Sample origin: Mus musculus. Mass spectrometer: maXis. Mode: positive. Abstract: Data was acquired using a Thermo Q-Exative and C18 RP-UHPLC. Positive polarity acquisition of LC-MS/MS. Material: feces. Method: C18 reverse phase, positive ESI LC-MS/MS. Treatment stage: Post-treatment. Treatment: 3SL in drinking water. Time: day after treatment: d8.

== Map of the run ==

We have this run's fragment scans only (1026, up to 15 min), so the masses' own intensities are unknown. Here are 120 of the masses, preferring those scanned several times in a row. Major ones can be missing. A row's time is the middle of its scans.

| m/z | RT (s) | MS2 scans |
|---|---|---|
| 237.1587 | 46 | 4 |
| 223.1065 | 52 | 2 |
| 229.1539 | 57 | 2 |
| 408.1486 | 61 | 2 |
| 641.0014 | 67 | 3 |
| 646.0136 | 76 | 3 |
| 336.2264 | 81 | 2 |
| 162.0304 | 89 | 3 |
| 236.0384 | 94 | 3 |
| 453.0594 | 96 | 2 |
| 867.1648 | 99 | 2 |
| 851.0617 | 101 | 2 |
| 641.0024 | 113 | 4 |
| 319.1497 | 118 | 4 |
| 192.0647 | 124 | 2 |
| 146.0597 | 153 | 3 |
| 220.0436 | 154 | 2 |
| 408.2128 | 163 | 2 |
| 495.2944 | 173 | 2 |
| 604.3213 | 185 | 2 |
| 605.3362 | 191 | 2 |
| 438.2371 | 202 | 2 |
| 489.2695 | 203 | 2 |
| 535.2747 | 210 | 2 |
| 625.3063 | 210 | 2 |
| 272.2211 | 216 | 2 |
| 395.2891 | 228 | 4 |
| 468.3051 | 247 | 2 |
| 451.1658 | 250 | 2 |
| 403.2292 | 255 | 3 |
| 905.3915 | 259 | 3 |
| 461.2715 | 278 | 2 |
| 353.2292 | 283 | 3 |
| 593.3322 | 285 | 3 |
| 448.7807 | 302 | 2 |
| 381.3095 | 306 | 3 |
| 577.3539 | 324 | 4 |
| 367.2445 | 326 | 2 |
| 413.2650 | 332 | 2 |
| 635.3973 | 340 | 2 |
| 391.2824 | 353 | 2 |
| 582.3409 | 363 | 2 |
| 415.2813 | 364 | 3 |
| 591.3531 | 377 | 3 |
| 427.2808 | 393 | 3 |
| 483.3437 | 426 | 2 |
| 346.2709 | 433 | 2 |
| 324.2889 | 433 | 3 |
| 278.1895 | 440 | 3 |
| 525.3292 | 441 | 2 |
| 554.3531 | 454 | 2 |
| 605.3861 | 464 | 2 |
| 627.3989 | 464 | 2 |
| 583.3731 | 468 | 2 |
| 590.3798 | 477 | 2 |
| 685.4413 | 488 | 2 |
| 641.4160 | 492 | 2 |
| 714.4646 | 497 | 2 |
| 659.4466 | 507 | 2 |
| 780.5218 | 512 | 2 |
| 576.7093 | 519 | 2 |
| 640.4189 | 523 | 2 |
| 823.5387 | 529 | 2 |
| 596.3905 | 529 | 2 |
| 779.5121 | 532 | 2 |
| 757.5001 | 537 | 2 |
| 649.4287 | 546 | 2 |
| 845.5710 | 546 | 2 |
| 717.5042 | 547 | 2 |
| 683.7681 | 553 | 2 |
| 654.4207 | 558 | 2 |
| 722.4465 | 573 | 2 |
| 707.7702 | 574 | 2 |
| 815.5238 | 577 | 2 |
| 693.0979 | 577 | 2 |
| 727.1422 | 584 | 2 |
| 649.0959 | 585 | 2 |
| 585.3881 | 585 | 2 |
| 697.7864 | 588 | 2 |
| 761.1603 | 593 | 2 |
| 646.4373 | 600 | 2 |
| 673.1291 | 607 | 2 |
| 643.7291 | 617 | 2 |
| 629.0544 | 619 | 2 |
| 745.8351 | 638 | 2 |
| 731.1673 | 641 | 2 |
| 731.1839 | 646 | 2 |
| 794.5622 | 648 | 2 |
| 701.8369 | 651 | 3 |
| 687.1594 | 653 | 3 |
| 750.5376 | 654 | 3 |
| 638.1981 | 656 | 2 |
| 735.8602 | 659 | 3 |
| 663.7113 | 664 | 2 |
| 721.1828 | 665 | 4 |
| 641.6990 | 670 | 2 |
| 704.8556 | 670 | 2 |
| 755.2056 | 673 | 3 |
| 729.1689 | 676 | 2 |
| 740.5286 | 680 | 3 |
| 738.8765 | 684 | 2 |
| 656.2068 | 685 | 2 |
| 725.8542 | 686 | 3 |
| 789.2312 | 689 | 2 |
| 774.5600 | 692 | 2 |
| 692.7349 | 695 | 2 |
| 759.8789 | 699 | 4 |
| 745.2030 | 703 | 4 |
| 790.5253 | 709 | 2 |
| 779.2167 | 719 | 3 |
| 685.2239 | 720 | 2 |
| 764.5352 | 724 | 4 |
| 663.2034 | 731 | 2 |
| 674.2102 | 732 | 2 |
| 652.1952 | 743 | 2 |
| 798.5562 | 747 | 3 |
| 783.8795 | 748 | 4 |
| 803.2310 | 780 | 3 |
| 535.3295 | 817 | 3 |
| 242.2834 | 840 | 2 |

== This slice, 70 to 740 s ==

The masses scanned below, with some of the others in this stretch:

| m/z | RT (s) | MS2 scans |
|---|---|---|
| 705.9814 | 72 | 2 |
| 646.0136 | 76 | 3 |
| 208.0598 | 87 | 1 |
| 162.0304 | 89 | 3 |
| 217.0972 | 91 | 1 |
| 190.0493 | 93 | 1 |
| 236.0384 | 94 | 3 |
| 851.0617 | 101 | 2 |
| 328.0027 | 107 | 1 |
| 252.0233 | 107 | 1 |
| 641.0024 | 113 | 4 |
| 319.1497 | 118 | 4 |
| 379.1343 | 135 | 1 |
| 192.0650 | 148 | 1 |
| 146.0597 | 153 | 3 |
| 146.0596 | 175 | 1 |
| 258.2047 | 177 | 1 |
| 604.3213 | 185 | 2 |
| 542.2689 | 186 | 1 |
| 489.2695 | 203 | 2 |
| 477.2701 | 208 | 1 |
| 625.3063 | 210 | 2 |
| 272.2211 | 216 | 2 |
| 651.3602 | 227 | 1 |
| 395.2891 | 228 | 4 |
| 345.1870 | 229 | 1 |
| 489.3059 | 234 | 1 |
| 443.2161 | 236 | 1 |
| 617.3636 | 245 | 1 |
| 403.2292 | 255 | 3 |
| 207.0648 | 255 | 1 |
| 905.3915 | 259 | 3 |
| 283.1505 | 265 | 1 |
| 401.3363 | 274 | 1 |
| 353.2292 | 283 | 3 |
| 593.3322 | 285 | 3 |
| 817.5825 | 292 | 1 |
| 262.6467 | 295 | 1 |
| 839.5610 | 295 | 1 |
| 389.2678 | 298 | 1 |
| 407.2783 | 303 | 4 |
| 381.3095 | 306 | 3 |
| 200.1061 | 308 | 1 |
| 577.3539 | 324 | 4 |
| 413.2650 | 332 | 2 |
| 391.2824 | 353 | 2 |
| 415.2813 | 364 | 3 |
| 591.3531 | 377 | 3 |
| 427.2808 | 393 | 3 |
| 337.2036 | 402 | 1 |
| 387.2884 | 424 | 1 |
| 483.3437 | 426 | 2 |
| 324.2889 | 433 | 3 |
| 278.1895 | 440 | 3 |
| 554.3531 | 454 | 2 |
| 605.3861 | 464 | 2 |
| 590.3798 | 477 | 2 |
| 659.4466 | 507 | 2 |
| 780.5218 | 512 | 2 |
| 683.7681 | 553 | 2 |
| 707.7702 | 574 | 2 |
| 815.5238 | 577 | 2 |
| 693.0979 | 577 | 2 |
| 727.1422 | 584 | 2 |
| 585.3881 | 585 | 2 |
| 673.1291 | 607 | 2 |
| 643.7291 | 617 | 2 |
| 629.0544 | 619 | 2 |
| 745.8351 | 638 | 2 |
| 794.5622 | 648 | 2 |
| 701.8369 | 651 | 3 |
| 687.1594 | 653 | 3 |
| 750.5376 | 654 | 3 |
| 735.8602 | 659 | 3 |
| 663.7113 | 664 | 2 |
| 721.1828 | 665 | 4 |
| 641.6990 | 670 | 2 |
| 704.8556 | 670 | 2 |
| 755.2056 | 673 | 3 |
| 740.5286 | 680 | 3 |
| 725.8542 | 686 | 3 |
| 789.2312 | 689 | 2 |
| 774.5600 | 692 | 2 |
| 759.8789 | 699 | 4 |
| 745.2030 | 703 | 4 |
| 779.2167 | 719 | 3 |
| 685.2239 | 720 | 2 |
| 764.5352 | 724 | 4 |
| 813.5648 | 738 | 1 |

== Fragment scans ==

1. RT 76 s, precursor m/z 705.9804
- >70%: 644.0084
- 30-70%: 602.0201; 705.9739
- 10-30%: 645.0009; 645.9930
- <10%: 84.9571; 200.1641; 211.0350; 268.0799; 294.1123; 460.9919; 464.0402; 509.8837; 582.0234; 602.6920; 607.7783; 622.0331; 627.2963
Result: Best formula C19H22FNO20S2 as [M+K]+; not identified further.
Peak formulas, by exact mass:
- 84.9571 H2FS2+
- 602.0201 C17H22FKNO17S+
- 705.9739 C19H22FKNO20S2+ (precursor)

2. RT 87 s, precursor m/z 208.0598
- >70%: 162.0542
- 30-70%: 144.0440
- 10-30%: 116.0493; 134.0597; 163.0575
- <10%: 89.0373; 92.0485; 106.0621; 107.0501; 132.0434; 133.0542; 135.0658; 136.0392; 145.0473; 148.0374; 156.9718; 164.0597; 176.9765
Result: Likely formula C10H9NO4 ([M+H]+, ion C10H10NO4+). (p = 0.97). Likely class: Indoles and derivatives.
Ranked candidates for C10H9NO4 [M+H]+:
- 0.14 2-(7-hydroxy-2-oxo-1,3-dihydroindol-3-yl)acetic acid, O=C(O)CC1C(=O)Nc2c(O)cccc21
- 0.05 2-(6-hydroxy-2-oxo-1,3-dihydroindol-3-yl)acetic acid, O=C(O)CC1C(=O)Nc2cc(O)ccc21
- 0.03 2-(5-hydroxy-2-oxo-1,3-dihydroindol-3-yl)acetic acid, O=C(O)CC1C(=O)Nc2ccc(O)cc21 (in silico)
- 0.78 none of these
Peak formulas, by exact mass:
- 89.0373 C7H5+
- 92.0485 C6H6N+
- 107.0501 C7H7O+
- 116.0493 C8H6N+ (loss of C2H4O4)
- 134.0597 C8H8NO+ (loss of C2H2O3)
- 144.0440 C9H6NO+ (loss of CH2O2 + H2O)
- 162.0542 C9H8NO2+ (loss of CH2O2)

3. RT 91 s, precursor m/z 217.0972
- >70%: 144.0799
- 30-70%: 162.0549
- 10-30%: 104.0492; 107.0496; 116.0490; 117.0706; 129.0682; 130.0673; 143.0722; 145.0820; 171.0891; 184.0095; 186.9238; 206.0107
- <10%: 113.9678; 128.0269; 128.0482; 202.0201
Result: Likely formula C12H12N2O2 ([M+H]+, ion C12H13N2O2+). (p = 0.90). Likely class: Indoles and derivatives.
Ranked candidates for C12H12N2O2 [M+H]+:
- 0.10 N-[2-(1H-indol-3-yl)ethyl]-2-oxoacetamide, O=CC(=O)NCCc1c[nH]c2ccccc12
- 0.90 none of these
Peak formulas, by exact mass:
- 104.0492 C7H6N+
- 107.0496 C7H7O+
- 116.0490 C8H6N+
- 117.0706 C9H9+
- 128.0482 C9H6N+ (loss of C3H7NO2)
- 144.0799 C10H10N+ (loss of C2H3NO2)
- 162.0549 C9H8NO2+ (loss of C3H5N)

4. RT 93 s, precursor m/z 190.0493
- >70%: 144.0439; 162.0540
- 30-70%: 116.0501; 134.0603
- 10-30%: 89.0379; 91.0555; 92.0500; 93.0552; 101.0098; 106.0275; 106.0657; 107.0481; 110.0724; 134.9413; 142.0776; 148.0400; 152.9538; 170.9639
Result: Ion formula C10H8NO3+; adduct and structure open. (p = 1.00).
Peak formulas, by exact mass:
- 89.0379 C7H5+
- 91.0555 C7H7+ (loss of C3HNO3)
- 92.0500 C6H6N+ (loss of C4H2O3)
- 106.0275 C6H4NO+ (loss of C4H4O2)
- 106.0657 C7H8N+ (loss of C3O3)
- 107.0481 C7H7O+ (loss of C3HNO2)
- 116.0501 C8H6N+ (loss of C2H2O3)
- 134.0603 C8H8NO+ (loss of C2O2)
- 144.0439 C9H6NO+ (loss of CH2O2)
- 148.0400 C8H6NO2+ (loss of C2H2O)
- 162.0540 C9H8NO2+ (loss of CO)

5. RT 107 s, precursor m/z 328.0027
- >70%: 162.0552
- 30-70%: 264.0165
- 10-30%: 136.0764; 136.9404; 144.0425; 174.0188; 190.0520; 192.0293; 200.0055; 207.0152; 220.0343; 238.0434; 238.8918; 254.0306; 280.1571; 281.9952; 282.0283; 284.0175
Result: Neutral losses: CH2O2 to 281.9952.

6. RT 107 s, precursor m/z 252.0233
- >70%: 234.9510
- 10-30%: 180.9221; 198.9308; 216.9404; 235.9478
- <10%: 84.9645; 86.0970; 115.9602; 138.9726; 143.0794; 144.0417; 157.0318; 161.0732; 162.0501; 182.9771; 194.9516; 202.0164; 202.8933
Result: Unassigned.

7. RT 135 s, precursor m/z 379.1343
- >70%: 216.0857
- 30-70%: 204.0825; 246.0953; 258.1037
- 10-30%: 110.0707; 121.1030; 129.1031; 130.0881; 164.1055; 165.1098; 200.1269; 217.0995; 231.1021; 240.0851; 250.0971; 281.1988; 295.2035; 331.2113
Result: Small ions: 129.1031 C6H13N2O+.

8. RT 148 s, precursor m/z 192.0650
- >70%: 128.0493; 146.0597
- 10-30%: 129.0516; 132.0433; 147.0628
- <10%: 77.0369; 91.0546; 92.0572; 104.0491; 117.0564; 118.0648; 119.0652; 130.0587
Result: [M+H]+, C10H9NO3, O=C(O)CC1C(O)=Nc2ccccc21, (2-oxo-2,3-dihydro-1H-indol-3-yl)acetic acid [level 2] The spectrum does not separate it from 2-oxo-1,2,3,4-tetrahydroquinoline-4-carboxylic acid (O=C1CC(C(=O)O)c2ccccc2N1). Class: Organoheterocyclic compounds / Indoles and derivatives.
Peak formulas, by exact mass:
- 91.0546 C7H7+
- 104.0491 C7H6N+ (loss of C3H4O3)
- 118.0648 C8H8N+ (loss of C2H2O3)
- 128.0493 C9H6N+ (loss of CH2O2 + H2O)
- 132.0433 C8H6NO+ (loss of C2H4O2)
- 146.0597 C9H8NO+ (loss of CH2O2)

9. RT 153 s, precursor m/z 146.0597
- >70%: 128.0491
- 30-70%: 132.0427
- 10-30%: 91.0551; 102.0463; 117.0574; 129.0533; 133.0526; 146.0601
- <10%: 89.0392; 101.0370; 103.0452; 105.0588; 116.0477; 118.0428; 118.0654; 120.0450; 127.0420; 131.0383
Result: Ion formula C9H8NO+; adduct and structure open. Possibly formed in the source. (p = 1.00).
Peak formulas, by exact mass:
- 89.0392 C7H5+ (loss of C2H3NO)
- 91.0551 C7H7+ (loss of C2HNO)
- 118.0654 C8H8N+ (loss of CO)
- 120.0450 C7H6NO+ (loss of C2H2)
- 128.0491 C9H6N+ (loss of H2O)
- 146.0601 C9H8NO+ (precursor)

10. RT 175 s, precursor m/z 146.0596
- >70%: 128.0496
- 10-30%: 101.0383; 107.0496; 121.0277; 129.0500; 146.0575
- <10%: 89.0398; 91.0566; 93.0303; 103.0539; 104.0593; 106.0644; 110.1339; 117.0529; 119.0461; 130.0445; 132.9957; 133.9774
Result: Ion formula C9H8NO+; adduct and structure open. (p = 0.99).
Peak formulas, by exact mass:
- 89.0398 C7H5+ (loss of C2H3NO)
- 101.0383 C8H5+ (loss of CH3NO)
- 103.0539 C8H7+ (loss of HNCO)
- 107.0496 C7H7O+ (loss of C2HN)
- 128.0496 C9H6N+ (loss of H2O)

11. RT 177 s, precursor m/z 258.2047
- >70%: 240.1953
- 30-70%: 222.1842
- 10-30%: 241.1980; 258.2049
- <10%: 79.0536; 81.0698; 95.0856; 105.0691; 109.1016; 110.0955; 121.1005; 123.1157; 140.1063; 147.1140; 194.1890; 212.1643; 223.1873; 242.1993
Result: Likely formula C14H27NO3 ([M+H]+, ion C14H28NO3+). (p = 0.91).
Ranked candidates for C14H27NO3 [M+H]+:
- 0.21 CC1NC(CCCCCCCC(=O)O)CCC1O
- 0.79 none of these
Peak formulas, by exact mass:
- 95.0856 C7H11+
- 222.1842 C14H24NO+ (loss of 2 H2O)
- 240.1953 C14H26NO2+ (loss of H2O)
- 258.2049 C14H28NO3+ (precursor)

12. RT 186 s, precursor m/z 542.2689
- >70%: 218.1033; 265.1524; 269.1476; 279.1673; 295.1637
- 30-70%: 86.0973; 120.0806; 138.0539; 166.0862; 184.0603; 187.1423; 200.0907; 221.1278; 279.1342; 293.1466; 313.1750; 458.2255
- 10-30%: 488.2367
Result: Likely formula C25H39N3O10 ([M+H]+, ion C25H40N3O10+). (p = 0.93). Likely class: Carboxylic acids and derivatives.
Ranked candidates for C25H39N3O10 [M+H]+:
- 0.18 CC(C)CC(NC(=O)C(NCC(=O)C(O)C(O)C(O)CO)C(C)O)C(=O)NC(Cc1ccccc1)C(=O)O (in silico)
- 0.03 CCC(C)C(NC(=O)C(NCC(=O)C(O)C(O)C(O)CO)C(C)O)C(=O)NC(Cc1ccccc1)C(=O)O (in silico)
- 0.79 none of these
Peak formulas, by exact mass:
- 86.0973 C5H12N+
- 120.0806 C8H10N+
- 138.0539 C7H8NO2+
- 166.0862 C9H12NO2+
- 184.0603 C8H10NO4+
- 200.0907 C9H14NO4+
- 218.1033 C9H16NO5+
- 221.1278 C12H17N2O2+
- 269.1476 C13H21N2O4+
- 279.1342 C14H19N2O4+
- 295.1637 C15H23N2O4+
- 313.1750 C15H25N2O5+
- 488.2367 C25H34N3O7+ (loss of 3 H2O)

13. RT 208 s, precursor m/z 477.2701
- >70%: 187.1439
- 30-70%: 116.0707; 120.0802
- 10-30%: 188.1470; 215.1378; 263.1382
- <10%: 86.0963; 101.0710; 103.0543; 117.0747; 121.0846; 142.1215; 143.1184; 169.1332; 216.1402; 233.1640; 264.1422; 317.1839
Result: Likely formula C24H36N4O6 ([M+H]+, ion C24H37N4O6+). (p = 0.99). Likely class: Polypeptides.
Ranked candidates for C24H36N4O6 [M+H]+:
- 0.13 CCC(C)C(NC(=O)C(N)C(C)O)C(=O)NC(Cc1ccccc1)C(=O)N1CCCC1C(=O)O (in silico)
- 0.08 CC(C)CC(NC(=O)C(N)C(C)O)C(=O)NC(Cc1ccccc1)C(=O)N1CCCC1C(=O)O (in silico)
- 0.79 none of these
Peak formulas, by exact mass:
- 101.0710 C4H9N2O+
- 116.0707 C5H10NO2+
- 120.0802 C8H10N+
- 187.1439 C9H19N2O2+
- 215.1378 C10H19N2O3+
- 263.1382 C14H19N2O3+

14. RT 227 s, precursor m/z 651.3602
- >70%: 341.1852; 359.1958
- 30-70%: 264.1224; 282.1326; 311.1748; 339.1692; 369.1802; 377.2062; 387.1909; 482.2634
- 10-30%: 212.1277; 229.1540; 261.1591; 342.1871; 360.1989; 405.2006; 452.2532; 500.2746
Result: Likely formula C32H50N4O10 ([M+H]+, ion C32H51N4O10+). (p = 0.94). Likely class: Carboxylic acids and derivatives.
Ranked candidates for C32H50N4O10 [M+H]+:
- 0.18 CC(C)CC(NC(=O)C(Cc1ccccc1)NCC(=O)C(O)C(O)C(O)CO)C(=O)NC(CC(C)C)C(=O)N1CCCC1C(=O)O (in silico)
- 0.82 none of these
Peak formulas, by exact mass:
- 212.1277 C11H18NO3+
- 229.1540 C11H21N2O3+
- 261.1591 C15H21N2O2+
- 264.1224 C14H18NO4+
- 282.1326 C14H20NO5+
- 311.1748 C19H23N2O2+
- 339.1692 C20H23N2O3+
- 341.1852 C20H25N2O3+
- 359.1958 C20H27N2O4+
- 369.1802 C21H25N2O4+
- 377.2062 C20H29N2O5+
- 387.1909 C21H27N2O5+
- 500.2746 C27H38N3O6+

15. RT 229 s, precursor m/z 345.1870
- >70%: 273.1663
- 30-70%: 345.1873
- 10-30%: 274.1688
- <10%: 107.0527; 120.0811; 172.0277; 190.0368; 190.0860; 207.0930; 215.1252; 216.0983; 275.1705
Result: Likely formula C15H30O7 ([M+Na]+, ion C15H30NaO7+). (p = 0.98).
Ranked candidates for C15H30O7 [M+Na]+:
- 0.22 CC(O)COC(C)COC(C)COC(C)COCCC(=O)O
- 0.12 CC(O)COC(C)COC(C)COC(C)COC(C)C(=O)O (in silico)
- 0.07 CCCCOCCOCCOCCOCCOCCC(=O)O
- 0.59 none of these
Peak formulas, by exact mass:
- 273.1663 C12H26NaO5+ (loss of C3H4O2)
- 345.1873 C15H30NaO7+ (precursor)

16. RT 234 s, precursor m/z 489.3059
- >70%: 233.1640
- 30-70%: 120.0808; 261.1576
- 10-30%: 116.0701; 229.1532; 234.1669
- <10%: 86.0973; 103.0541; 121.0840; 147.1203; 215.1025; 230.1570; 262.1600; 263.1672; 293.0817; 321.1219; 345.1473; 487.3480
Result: Likely formula C26H40N4O5 ([M+H]+, ion C26H41N4O5+). (p = 0.97). Likely class: Polypeptides.
Peak formulas, by exact mass:
- 86.0973 C5H12N+
- 116.0701 C5H10NO2+
- 120.0808 C8H10N+
- 229.1532 C11H21N2O3+
- 233.1640 C14H21N2O+

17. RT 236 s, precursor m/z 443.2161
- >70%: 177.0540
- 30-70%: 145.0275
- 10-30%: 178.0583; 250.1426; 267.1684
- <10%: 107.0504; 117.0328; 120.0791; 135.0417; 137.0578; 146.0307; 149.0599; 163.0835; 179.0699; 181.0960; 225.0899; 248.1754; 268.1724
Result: Ion formula C24H31N2O6+; adduct and structure open. (p = 0.95). Likely class: Cinnamic acids and derivatives.
Peak formulas, by exact mass:
- 117.0328 C8H5O+
- 145.0275 C9H5O2+
- 149.0599 C9H9O2+
- 177.0540 C10H9O3+
- 181.0960 C9H13N2O2+
- 250.1426 C14H20NO3+
- 267.1684 C14H23N2O3+

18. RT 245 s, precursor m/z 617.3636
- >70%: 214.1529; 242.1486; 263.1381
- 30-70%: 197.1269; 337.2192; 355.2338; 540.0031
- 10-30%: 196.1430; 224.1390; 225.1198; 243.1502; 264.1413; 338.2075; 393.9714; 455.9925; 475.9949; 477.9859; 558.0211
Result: Likely formula C31H48N6O7 ([M+H]+, ion C31H49N6O7+). (p = 0.94). Likely class: Polypeptides.
Peak formulas, by exact mass:
- 224.1390 C11H18N3O2+
- 225.1198 C6H17N4O5+
- 263.1381 C14H19N2O3+
- 338.2075 C17H28N3O4+
- 355.2338 C17H31N4O4+

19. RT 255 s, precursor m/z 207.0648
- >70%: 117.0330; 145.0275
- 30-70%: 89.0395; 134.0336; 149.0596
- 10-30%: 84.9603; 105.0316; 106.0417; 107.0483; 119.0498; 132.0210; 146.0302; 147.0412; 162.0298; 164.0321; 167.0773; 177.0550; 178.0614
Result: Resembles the [M+H]+ spectrum of IsoFerulic acid (COc1ccc(C=CC(=O)O)cc1O, m/z 195.0652); the precursor differs by +C. Likely C11H10O4, observed as [M+H]+. The link is tentative.
Peak formulas, by exact mass:
- 89.0395 C7H5+
- 107.0483 C7H7O+
- 117.0330 C8H5O+ (loss of C3H6O3)
- 119.0498 C8H7O+ (loss of C3H4O3)
- 145.0275 C9H5O2+ (loss of C2H6O2)
- 149.0596 C9H9O2+ (loss of C2H2O2)
- 177.0550 C10H9O3+ (loss of CH2O)

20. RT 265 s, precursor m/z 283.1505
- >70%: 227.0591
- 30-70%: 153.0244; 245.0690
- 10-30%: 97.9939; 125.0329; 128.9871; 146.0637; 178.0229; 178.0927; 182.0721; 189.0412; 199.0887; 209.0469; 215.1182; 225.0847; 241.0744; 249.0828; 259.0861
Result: Not annotated.

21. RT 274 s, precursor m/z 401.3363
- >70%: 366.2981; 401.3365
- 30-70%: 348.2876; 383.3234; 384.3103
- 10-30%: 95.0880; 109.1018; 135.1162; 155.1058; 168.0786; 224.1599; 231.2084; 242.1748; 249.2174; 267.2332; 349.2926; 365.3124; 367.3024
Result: Likely formula C22H44N2O4 ([M+H]+, ion C22H45N2O4+). (p = 0.93).
Peak formulas, by exact mass:
- 109.1018 C8H13+
- 135.1162 C10H15+
- 155.1058 C9H15O2+
- 231.2084 C12H27N2O2+
- 242.1748 C13H24NO3+
- 249.2174 C12H29N2O3+
- 267.2332 C17H31O2+
- 348.2876 C22H38NO2+ (loss of 2 H2O + NH3)
- 366.2981 C22H40NO3+ (loss of H2O + NH3)
- 384.3103 C22H42NO4+ (loss of NH3)
- 401.3365 C22H45N2O4+ (precursor)

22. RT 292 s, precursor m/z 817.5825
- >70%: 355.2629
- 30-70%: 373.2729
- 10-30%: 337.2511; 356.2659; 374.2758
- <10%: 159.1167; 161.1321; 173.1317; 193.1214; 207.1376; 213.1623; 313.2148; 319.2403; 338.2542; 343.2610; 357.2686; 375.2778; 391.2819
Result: Ion formula C48H81O10+; adduct and structure open. (p = 1.00). Likely class: Steroids and steroid derivatives.
Peak formulas, by exact mass:
- 159.1167 C12H15+
- 337.2511 C24H33O+
- 355.2629 C24H35O2+
- 373.2729 C24H37O3+

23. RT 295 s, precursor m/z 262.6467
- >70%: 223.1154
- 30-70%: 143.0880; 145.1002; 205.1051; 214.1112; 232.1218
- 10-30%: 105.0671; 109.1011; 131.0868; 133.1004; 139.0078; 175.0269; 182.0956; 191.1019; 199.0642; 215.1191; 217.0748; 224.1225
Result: Unassigned.

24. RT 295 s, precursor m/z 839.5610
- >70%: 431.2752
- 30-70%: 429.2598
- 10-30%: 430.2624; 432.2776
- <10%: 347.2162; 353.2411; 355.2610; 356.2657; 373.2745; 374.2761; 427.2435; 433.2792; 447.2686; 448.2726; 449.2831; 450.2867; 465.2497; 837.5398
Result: Ion formula C48H80NaO10+; adduct and structure open. (p = 1.00) Likely class: Steroids and steroid derivatives.

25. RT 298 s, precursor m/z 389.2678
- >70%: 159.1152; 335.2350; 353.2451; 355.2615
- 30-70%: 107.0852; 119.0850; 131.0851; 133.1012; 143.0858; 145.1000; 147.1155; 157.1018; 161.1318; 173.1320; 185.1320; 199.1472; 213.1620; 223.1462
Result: Ion formula C24H37O4+; adduct and structure open. (p = 1.00). Likely class: Steroids and steroid derivatives.
Peak formulas, by exact mass:
- 107.0852 C8H11+
- 119.0850 C9H11+
- 131.0851 C10H11+
- 133.1012 C10H13+
- 143.0858 C11H11+
- 145.1000 C11H13+
- 147.1155 C11H15+
- 157.1018 C12H13+
- 161.1318 C12H17+
- 173.1320 C13H17+
- 185.1320 C14H17+
- 199.1472 C15H19+
- 213.1620 C16H21+
- 335.2350 C24H31O+ (loss of 3 H2O)
- 353.2451 C24H33O2+ (loss of 2 H2O)

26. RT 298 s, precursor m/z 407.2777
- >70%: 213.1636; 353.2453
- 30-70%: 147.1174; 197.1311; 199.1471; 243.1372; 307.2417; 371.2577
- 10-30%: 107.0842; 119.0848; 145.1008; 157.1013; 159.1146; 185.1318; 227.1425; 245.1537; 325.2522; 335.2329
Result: Neutral formula C24H38O5 ([M+H]+); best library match 3-alpha-7-beta-12-keto, SMILES CC(CCC(=O)O)C1CCC2C3C(O)CC4CC(O)CCC4(C)C3CC(=O)C12C. Belongs to Lipids and lipid-like molecules > Steroids and steroid derivatives.
Peak formulas, by exact mass:
- 107.0842 C8H11+
- 119.0848 C9H11+
- 145.1008 C11H13+
- 147.1174 C11H15+
- 157.1013 C12H13+
- 185.1318 C14H17+
- 197.1311 C15H17+
- 199.1471 C15H19+
- 213.1636 C16H21+
- 245.1537 C16H21O2+
- 307.2417 C23H31+
- 325.2522 C23H33O+
- 353.2453 C24H33O2+ (loss of 3 H2O)
- 371.2577 C24H35O3+ (loss of 2 H2O)

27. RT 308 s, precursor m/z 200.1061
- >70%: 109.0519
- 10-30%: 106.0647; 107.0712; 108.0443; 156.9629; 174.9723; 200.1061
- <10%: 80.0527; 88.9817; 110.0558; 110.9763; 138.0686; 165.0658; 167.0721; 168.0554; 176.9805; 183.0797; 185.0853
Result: Likely formula C13H13NO ([M+H]+, ion C13H14NO+). (p = 0.92). Likely class: Benzene and substituted derivatives.
Ranked candidates for C13H13NO [M+H]+:
- 0.16 p-(p-Toluidino)phenol, Cc1ccc(Nc2ccc(O)cc2)cc1
- 0.84 none of these
Peak formulas, by exact mass:
- 106.0647 C7H8N+ (loss of C6H6O)
- 108.0443 C6H6NO+ (loss of C7H8)
- 183.0797 C13H11O+ (loss of NH3)
- 200.1061 C13H14NO+ (precursor)

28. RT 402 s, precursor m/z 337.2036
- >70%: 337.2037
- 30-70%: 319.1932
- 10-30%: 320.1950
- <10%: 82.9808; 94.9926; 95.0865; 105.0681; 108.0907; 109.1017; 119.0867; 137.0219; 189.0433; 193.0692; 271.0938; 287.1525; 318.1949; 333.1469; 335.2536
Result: Neutral losses: H2O to 319.1932. Small ions: 119.0867 C9H11+, 109.1017 C8H13+, 95.0865 C7H11+.

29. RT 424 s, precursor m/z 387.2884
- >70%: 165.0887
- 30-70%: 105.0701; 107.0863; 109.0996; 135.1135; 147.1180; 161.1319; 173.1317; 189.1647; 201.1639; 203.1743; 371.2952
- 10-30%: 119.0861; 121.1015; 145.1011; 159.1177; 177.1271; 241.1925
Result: Ion formula C25H39O3+; adduct and structure open. (p = 0.91). Likely class: Steroids and steroid derivatives.
Ranked candidates for C25H38O3 [M+H]+:
- 0.18 COC(=O)CCC(C)C1CCC2C3=CCC4CC(=O)CCC4(C)C3CCC21C
- 0.10 COC(=O)CCC(C)C1CCC2C3CC(=O)C4CC=CCC4(C)C3CCC12C
- 0.07 CC(CCC(=O)O)C1CCC2C3CCC4CC(=C=O)CCC4(C)C3CCC12C
- 0.65 none of these
Peak formulas, by exact mass:
- 105.0701 C8H9+
- 107.0863 C8H11+
- 119.0861 C9H11+
- 121.1015 C9H13+
- 145.1011 C11H13+
- 147.1180 C11H15+
- 159.1177 C12H15+
- 161.1319 C12H17+
- 173.1317 C13H17+
- 177.1271 C12H17O+
- 189.1647 C14H21+
- 201.1639 C15H21+

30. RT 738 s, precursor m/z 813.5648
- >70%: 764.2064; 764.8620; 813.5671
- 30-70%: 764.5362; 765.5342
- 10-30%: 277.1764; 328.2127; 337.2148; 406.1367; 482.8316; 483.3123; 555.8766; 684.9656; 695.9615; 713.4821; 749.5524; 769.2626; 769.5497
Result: Neutral losses: CH2O2 + H2O to 749.5524.

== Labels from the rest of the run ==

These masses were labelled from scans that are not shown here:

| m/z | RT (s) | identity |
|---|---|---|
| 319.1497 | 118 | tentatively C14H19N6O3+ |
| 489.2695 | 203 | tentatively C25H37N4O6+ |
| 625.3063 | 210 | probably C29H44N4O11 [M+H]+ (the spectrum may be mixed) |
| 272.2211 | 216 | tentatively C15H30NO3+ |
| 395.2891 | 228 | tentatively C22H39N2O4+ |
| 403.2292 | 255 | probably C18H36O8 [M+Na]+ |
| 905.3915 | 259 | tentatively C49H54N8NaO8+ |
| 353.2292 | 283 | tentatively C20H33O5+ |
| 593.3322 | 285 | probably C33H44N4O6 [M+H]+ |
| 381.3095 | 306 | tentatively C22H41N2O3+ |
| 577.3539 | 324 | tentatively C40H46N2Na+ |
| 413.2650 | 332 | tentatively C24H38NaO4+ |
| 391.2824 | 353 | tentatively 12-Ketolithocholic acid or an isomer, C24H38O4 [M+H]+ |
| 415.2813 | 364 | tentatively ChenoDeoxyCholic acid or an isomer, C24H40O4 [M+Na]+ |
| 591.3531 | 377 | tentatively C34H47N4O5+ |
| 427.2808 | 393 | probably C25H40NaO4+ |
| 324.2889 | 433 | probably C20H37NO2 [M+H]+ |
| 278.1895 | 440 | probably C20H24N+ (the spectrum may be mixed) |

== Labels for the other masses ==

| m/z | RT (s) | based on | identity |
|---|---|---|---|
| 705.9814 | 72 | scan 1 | probably C19H22FNO20S2 [M+K]+ |
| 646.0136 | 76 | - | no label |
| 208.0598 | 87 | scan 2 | probably C10H9NO4 [M+H]+ |
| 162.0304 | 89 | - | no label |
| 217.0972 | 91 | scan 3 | probably C12H12N2O2 [M+H]+ |
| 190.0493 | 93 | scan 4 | C10H8NO3+ |
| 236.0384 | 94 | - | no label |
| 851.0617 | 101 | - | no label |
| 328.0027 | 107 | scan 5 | no label |
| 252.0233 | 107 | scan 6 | no label |
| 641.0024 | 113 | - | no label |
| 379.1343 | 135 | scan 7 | no label |
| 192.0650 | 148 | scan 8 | putatively (2-oxo-2,3-dihydro-1H-indol-3-yl)acetic acid or an isomer, C10H9NO3 [M+H]+ |
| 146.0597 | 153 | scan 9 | C9H8NO+ |
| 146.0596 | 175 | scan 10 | C9H8NO+ |
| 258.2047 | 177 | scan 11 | probably C14H27NO3 [M+H]+ |
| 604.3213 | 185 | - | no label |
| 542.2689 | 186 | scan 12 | probably C25H39N3O10 [M+H]+ |
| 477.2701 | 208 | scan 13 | probably C24H36N4O6 [M+H]+ |
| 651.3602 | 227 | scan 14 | probably C32H50N4O10 [M+H]+ |
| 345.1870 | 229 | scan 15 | probably C15H30O7 [M+Na]+ |
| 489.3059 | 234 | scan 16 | probably C26H40N4O5 [M+H]+ |
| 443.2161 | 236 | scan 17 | C24H31N2O6+ |
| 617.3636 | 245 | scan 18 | probably C31H48N6O7 [M+H]+ |
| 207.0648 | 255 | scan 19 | probably C11H10O4 [M+H]+ |
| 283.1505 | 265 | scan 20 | no label |
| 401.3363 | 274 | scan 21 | probably C22H44N2O4 [M+H]+ |
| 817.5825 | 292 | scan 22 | C48H81O10+ |
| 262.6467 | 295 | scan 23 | no label |
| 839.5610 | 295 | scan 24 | C48H80NaO10+ |
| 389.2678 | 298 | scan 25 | C24H37O4+ |
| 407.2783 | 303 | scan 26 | putatively 3-alpha-7-beta-12-keto, C24H38O5 [M+H]+ |
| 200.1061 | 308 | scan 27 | probably C13H13NO [M+H]+ |
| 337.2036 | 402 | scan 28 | no label |
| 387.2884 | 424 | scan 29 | C25H39O3+ |
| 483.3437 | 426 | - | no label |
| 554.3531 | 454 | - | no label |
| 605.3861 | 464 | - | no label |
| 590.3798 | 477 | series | probably a PEG-type polymer or detergent, one of a series 44.026 Da apart in neutral mass |
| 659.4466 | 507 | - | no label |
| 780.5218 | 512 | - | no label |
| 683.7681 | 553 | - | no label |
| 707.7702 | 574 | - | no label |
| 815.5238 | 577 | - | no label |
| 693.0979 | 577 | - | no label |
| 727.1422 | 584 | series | probably a PEG-type polymer or detergent, one of a series 44.026 Da apart in neutral mass |
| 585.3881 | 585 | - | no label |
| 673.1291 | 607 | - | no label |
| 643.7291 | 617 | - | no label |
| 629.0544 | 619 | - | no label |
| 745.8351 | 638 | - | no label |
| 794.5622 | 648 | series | probably a PEG-type polymer or detergent, one of a series 44.026 Da apart in neutral mass |
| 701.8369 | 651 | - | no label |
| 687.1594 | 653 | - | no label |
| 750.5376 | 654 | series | probably a PEG-type polymer or detergent, one of a series 44.026 Da apart in neutral mass |
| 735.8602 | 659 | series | probably a PEG-type polymer or detergent, one of a series 44.026 Da apart in neutral mass |
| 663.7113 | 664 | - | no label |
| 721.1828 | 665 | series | probably a PEG-type polymer or detergent, one of a series 44.026 Da apart in neutral mass |
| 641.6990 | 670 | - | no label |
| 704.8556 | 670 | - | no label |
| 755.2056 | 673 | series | probably a PEG-type polymer or detergent, one of a series 44.026 Da apart in neutral mass |
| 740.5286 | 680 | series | probably a PEG-type polymer or detergent, one of a series 44.026 Da apart in neutral mass |
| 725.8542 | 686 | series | probably a PEG-type polymer or detergent, one of a series 44.026 Da apart in neutral mass |
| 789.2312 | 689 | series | probably a PEG-type polymer or detergent, one of a series 44.026 Da apart in neutral mass |
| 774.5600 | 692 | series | probably a PEG-type polymer or detergent, one of a series 44.026 Da apart in neutral mass |
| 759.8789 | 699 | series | probably a PEG-type polymer or detergent, one of a series 44.026 Da apart in neutral mass |
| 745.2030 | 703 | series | probably a PEG-type polymer or detergent, one of a series 44.026 Da apart in neutral mass |
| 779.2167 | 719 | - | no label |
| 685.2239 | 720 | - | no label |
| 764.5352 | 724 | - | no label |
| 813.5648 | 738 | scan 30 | no label |